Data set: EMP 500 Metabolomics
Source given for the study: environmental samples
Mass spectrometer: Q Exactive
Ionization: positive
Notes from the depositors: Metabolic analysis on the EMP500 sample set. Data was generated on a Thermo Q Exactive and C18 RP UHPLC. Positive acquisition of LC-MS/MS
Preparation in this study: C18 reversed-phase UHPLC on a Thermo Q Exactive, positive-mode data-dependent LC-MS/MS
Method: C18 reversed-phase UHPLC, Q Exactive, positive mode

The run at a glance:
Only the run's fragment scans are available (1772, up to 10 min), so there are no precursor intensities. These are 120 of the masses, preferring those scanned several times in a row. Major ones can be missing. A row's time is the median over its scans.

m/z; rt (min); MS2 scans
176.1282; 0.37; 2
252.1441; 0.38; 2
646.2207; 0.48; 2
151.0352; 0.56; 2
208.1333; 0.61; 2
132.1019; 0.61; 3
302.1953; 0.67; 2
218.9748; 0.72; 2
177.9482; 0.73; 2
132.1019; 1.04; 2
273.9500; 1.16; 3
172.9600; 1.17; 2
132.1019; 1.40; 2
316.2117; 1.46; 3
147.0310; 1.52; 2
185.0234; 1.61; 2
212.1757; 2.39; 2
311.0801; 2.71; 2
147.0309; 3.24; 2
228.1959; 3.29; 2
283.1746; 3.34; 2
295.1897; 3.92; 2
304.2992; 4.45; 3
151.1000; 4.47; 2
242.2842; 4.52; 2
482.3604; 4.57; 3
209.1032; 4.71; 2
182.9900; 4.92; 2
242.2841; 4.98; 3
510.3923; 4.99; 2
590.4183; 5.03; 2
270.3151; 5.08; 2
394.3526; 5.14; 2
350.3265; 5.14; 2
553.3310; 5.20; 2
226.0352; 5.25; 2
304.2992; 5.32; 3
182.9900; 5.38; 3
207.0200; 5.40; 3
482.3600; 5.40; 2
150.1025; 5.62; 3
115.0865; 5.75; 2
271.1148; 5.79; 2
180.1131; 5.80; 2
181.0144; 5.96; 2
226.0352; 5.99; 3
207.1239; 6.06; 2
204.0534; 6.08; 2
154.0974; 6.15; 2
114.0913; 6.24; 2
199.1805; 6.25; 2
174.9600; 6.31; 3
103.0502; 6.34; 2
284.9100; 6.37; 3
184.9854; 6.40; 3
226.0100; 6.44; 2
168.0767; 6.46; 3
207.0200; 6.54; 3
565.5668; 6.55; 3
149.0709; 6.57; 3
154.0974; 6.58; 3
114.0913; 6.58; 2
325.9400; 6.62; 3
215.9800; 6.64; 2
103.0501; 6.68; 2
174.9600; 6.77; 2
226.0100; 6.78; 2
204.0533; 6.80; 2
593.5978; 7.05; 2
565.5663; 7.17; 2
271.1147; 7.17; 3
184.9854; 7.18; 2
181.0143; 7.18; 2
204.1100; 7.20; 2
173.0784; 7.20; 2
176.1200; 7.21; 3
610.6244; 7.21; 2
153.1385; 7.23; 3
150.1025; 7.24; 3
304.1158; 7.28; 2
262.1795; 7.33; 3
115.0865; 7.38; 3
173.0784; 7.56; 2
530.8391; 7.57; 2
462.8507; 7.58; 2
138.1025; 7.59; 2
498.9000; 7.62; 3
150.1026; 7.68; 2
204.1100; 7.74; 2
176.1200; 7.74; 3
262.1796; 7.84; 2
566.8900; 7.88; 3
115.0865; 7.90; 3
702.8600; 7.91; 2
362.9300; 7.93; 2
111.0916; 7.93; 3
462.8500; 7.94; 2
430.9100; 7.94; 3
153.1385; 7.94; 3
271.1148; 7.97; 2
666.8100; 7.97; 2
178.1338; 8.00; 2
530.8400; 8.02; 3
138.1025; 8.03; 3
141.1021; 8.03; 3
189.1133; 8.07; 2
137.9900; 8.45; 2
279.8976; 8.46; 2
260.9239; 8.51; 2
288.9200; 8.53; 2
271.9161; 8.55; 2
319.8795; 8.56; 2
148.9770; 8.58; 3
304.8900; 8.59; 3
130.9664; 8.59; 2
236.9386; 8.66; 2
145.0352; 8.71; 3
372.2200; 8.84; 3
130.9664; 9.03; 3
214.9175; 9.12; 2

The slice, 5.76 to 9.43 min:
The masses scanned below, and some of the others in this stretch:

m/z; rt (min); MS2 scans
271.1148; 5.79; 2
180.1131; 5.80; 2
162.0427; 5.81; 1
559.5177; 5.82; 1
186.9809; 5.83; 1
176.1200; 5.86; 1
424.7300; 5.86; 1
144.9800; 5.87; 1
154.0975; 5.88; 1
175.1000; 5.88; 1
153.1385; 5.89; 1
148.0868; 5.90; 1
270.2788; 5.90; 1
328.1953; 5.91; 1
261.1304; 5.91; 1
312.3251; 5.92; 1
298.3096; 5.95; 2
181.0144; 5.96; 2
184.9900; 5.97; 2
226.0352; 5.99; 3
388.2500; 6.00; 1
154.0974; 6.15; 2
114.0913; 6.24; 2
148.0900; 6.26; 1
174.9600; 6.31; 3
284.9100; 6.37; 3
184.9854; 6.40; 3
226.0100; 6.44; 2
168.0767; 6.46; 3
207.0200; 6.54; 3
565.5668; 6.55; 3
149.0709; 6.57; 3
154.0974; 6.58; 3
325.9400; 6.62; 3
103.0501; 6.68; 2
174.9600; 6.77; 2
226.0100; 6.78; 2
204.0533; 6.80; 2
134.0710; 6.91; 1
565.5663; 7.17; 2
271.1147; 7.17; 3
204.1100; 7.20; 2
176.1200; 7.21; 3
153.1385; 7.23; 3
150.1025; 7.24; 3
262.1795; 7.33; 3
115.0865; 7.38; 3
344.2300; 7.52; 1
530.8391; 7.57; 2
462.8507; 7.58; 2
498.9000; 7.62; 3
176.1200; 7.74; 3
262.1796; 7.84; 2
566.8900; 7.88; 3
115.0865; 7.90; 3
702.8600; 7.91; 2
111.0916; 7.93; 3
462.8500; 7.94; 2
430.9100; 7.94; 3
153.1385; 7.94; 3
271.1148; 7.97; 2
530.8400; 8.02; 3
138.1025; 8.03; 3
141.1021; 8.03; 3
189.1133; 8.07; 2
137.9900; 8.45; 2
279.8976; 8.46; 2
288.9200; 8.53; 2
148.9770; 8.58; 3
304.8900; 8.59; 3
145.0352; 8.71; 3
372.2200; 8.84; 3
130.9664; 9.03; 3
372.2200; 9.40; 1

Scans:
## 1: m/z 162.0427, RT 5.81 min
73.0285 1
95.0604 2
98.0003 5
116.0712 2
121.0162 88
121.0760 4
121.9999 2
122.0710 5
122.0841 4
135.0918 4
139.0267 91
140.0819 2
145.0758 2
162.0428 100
Probably not a sample metabolite as such: calcium adduct ion, CaC2H10N4O2+.

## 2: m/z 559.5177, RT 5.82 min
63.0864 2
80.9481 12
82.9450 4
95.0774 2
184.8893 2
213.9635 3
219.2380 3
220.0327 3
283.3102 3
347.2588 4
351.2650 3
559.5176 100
Tentative composition C36H67N2O2+. A better scan would help confirm this.

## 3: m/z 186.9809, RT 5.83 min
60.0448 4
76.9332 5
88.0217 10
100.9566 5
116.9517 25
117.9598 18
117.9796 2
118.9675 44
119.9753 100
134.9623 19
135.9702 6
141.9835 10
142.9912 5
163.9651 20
Reads as inorganic or metal-containing ion.

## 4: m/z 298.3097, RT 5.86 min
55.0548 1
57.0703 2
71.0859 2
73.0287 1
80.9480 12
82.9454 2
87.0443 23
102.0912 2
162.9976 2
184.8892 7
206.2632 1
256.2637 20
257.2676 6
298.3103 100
Precursor loses C3H6 to 256.2637. Tentative composition C19H40NO+. A better scan would help confirm this.

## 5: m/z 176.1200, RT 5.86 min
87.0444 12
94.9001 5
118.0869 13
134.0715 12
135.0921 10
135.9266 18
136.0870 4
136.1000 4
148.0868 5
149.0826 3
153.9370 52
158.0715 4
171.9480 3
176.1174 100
Low-mass fragments fit 148.0868 C8H10N3+, 136.0870 C7H10N3+, 135.0921 C8H11N2+, 134.0715 C7H8N3+.

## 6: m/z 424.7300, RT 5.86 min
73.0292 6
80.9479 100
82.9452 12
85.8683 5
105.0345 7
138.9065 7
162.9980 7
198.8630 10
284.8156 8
Reads as inorganic or metal-containing ion.

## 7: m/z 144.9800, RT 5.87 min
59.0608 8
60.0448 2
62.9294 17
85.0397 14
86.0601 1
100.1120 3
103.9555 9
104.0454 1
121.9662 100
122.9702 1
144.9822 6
Reads as inorganic or metal-containing ion. A better scan would help confirm this.

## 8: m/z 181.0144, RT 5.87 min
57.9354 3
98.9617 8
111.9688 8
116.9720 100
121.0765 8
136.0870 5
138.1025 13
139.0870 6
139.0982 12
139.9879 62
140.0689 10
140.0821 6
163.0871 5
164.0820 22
Probably not a sample metabolite as such: nickel adduct ion, NiC6H9N3+.

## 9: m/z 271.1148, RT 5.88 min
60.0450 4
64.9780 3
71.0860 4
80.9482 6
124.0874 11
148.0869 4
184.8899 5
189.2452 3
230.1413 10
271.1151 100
Reads as inorganic or metal-containing ion. A better scan would help confirm this.

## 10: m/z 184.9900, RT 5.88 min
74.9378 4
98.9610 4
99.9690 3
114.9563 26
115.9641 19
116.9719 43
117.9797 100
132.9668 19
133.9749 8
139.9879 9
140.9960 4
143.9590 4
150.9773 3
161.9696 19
Reads as inorganic or metal-containing ion.

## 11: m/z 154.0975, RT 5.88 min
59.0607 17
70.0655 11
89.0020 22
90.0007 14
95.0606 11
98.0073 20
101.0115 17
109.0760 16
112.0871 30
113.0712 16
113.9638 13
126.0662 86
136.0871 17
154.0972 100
Precursor loses H2O to 136.0871, C2H4 to 126.0662, C2H2O to 112.0871, CH3NO to 109.0760. Ion C7H12N3O+, likely [M+H]+ of C7H11N3O; structure open.
Possible structures for C7H11N3O [M+H]+ (probability):
N-Acetylhistamine, CC(=O)NCCc1c[nH]cn1, p=22%
not listed, p=78%

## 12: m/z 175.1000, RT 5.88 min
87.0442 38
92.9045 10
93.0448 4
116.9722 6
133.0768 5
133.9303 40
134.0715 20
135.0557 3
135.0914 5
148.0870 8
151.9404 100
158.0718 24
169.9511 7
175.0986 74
Low-mass fragments fit 134.0715 C7H8N3+.

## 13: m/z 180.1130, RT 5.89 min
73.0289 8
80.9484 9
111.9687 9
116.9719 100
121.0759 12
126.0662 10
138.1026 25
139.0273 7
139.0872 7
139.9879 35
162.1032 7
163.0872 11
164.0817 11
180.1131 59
Precursor loses NH3 to 163.0872, C2H2O to 138.1026. Tentative composition C9H14N3O+. A better scan would help confirm this. Much of the strong signal is not assigned to this ion.

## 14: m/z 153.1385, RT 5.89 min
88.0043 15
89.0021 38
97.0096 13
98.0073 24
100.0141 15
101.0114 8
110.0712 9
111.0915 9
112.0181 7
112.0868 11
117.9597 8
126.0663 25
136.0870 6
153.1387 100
Precursor loses C3H6 to 111.0915. Tentative composition C9H17N2+. A better scan would help confirm this.

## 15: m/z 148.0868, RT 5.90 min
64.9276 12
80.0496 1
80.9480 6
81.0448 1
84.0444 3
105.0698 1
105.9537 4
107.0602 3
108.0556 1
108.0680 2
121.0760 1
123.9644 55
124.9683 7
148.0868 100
Tentative composition C8H10N3+.

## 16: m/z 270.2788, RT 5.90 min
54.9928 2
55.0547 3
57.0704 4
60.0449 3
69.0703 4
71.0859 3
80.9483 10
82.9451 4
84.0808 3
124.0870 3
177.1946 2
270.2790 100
Tentative composition C17H36NO+.

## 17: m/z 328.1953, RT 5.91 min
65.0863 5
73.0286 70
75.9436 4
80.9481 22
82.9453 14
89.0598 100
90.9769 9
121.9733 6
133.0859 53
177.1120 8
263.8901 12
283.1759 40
Likely O=COCCOCCOCCOCCOCCOCCO (C13H26O8, [M+NH4]+). Likely class: Carboxylic acids and derivatives.
Possible structures for C13H26O8 [M+NH4]+ (probability):
O=COCCOCCOCCOCCOCCOCCO, p=74%
not listed, p=26%

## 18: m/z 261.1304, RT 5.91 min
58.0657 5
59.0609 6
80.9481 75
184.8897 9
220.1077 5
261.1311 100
Ion formula C10H22NaO6+; adduct and structure open. This ion alone may not settle the call.

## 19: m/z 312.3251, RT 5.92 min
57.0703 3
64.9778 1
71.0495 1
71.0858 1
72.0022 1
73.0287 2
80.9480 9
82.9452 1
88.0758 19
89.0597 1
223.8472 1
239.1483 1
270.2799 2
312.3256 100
Ion C20H42NO+, likely [M+H]+ of C20H41NO; structure open. A better scan would help confirm this.
Possible structures for C20H41NO [M+H]+ (probability):
N-propylheptadecanamide, CCCCCCCCCCCCCCCCC(=O)NCCC, p=16%
N-octyldodecanamide, CCCCCCCCCCCC(=O)NCCCCCCCC, p=7%
not listed, p=77%

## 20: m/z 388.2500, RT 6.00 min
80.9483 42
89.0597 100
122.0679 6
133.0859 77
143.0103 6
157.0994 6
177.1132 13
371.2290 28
Low-mass fragments fit 133.0859 C6H13O3+, 89.0597 C4H9O2+. Possible markers: 133.0859 (polyethylene glycol unit), 89.0597 (polyethylene glycol unit).

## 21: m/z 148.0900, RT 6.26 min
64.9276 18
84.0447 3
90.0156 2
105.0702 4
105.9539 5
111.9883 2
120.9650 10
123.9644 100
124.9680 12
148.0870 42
Reads as inorganic or metal-containing ion.

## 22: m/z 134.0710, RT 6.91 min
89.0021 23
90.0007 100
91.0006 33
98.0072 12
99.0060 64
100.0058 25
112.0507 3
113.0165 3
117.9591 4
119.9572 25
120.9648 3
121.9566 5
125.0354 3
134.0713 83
Tentative composition C7H8N3+. The call may need more than this one scan. Much of the strong signal is not assigned to this ion.

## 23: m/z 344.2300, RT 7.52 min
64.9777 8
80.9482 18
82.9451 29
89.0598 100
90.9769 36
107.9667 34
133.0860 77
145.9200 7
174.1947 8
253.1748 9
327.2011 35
[M+NH4]+ of C14H30O8; best candidate, uncertain: heptaethylene glycol, OCCOCCOCCOCCOCCOCCOCCO. Likely class: Organooxygen compounds.
Possible structures for C14H30O8 [M+NH4]+ (probability):
heptaethylene glycol, OCCOCCOCCOCCOCCOCCOCCO, p=65%
not listed, p=35%

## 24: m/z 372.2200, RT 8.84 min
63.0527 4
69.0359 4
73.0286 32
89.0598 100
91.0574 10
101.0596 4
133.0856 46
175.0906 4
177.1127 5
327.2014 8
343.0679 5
Low-mass fragments fit 89.0598 C4H9O2+, 73.0286 C3H5O2+. Possible markers: 89.0598 (polyethylene glycol unit). Candidate ion formulas, none certain: C19H34NO4S+, score 0.87. If right, neutral C19H33NO4S, [M+H]+.

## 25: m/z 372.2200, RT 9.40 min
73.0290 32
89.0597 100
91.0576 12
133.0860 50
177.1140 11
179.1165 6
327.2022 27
Low-mass fragments fit 133.0860 C6H13O3+, 89.0597 C4H9O2+, 73.0290 C3H5O2+. Possible markers: 133.0860 (polyethylene glycol unit), 89.0597 (polyethylene glycol unit). Candidate ion formulas, none certain: C19H34NO4S+, score 0.59. If right, neutral C19H33NO4S, [M+H]+.

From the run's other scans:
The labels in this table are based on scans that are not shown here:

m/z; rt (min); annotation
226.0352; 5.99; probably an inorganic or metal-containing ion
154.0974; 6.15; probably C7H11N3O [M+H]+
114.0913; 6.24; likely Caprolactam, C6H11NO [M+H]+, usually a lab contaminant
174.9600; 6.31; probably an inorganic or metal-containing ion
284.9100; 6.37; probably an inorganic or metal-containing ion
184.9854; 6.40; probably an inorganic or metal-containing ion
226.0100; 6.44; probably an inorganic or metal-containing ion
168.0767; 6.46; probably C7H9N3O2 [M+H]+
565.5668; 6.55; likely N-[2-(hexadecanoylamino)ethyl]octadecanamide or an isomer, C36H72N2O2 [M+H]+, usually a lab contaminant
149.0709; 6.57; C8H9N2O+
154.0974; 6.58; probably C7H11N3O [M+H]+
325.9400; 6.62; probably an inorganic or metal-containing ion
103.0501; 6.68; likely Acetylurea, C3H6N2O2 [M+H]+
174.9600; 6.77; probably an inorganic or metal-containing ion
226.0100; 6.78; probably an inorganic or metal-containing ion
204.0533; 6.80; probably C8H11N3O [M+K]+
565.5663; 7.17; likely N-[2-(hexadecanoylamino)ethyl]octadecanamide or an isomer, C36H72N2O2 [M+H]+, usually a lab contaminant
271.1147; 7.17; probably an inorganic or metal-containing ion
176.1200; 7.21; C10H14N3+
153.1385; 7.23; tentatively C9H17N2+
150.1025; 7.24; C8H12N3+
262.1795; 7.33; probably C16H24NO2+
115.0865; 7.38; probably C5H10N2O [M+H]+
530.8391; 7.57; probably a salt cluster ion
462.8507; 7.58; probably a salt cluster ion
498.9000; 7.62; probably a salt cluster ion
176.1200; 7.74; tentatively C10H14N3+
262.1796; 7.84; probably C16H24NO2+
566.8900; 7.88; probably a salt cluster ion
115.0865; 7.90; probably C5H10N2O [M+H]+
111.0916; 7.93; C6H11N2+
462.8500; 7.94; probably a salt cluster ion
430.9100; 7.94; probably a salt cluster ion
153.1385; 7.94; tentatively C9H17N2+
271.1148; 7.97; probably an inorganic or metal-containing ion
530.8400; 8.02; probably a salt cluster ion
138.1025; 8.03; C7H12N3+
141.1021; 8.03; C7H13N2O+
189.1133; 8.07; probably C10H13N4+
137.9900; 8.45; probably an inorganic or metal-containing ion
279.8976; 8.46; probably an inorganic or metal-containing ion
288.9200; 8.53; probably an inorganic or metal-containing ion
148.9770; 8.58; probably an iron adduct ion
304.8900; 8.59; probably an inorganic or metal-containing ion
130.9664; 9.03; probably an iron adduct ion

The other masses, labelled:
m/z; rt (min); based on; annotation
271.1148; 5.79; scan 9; probably an inorganic or metal-containing ion
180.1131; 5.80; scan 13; tentatively C9H14N3O+ (the spectrum may be mixed)
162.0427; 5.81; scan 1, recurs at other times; probably a calcium adduct ion (perhaps background, or a peak's tail)
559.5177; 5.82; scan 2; tentatively C36H67N2O2+
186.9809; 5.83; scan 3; probably an inorganic or metal-containing ion
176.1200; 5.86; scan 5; unknown
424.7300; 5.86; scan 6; probably an inorganic or metal-containing ion
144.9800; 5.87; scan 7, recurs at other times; probably an inorganic or metal-containing ion (perhaps background, or a peak's tail)
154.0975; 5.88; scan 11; probably C7H11N3O [M+H]+
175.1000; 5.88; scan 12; unknown
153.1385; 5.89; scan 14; tentatively C9H17N2+
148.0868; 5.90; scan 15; tentatively C8H10N3+
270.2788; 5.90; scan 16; tentatively C17H36NO+
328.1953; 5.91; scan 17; likely O=COCCOCCOCCOCCOCCOCCO, C13H26O8 [M+NH4]+, usually a lab contaminant
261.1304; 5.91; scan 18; probably C10H22NaO6+
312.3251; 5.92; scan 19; probably C20H41NO [M+H]+
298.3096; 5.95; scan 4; tentatively C19H40NO+
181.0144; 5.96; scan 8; probably a nickel adduct ion
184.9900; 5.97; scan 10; probably an inorganic or metal-containing ion
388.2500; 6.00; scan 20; unknown
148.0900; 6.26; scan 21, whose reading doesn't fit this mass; unknown
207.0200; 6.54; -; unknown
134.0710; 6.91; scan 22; tentatively C7H8N3+ (the spectrum may be mixed)
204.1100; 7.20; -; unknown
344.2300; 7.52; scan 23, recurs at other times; tentatively heptaethylene glycol, C14H30O8 [M+NH4]+, usually a lab contaminant (perhaps background, or a peak's tail)
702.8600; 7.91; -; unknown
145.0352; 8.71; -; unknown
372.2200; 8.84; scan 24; unknown
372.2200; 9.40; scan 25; unknown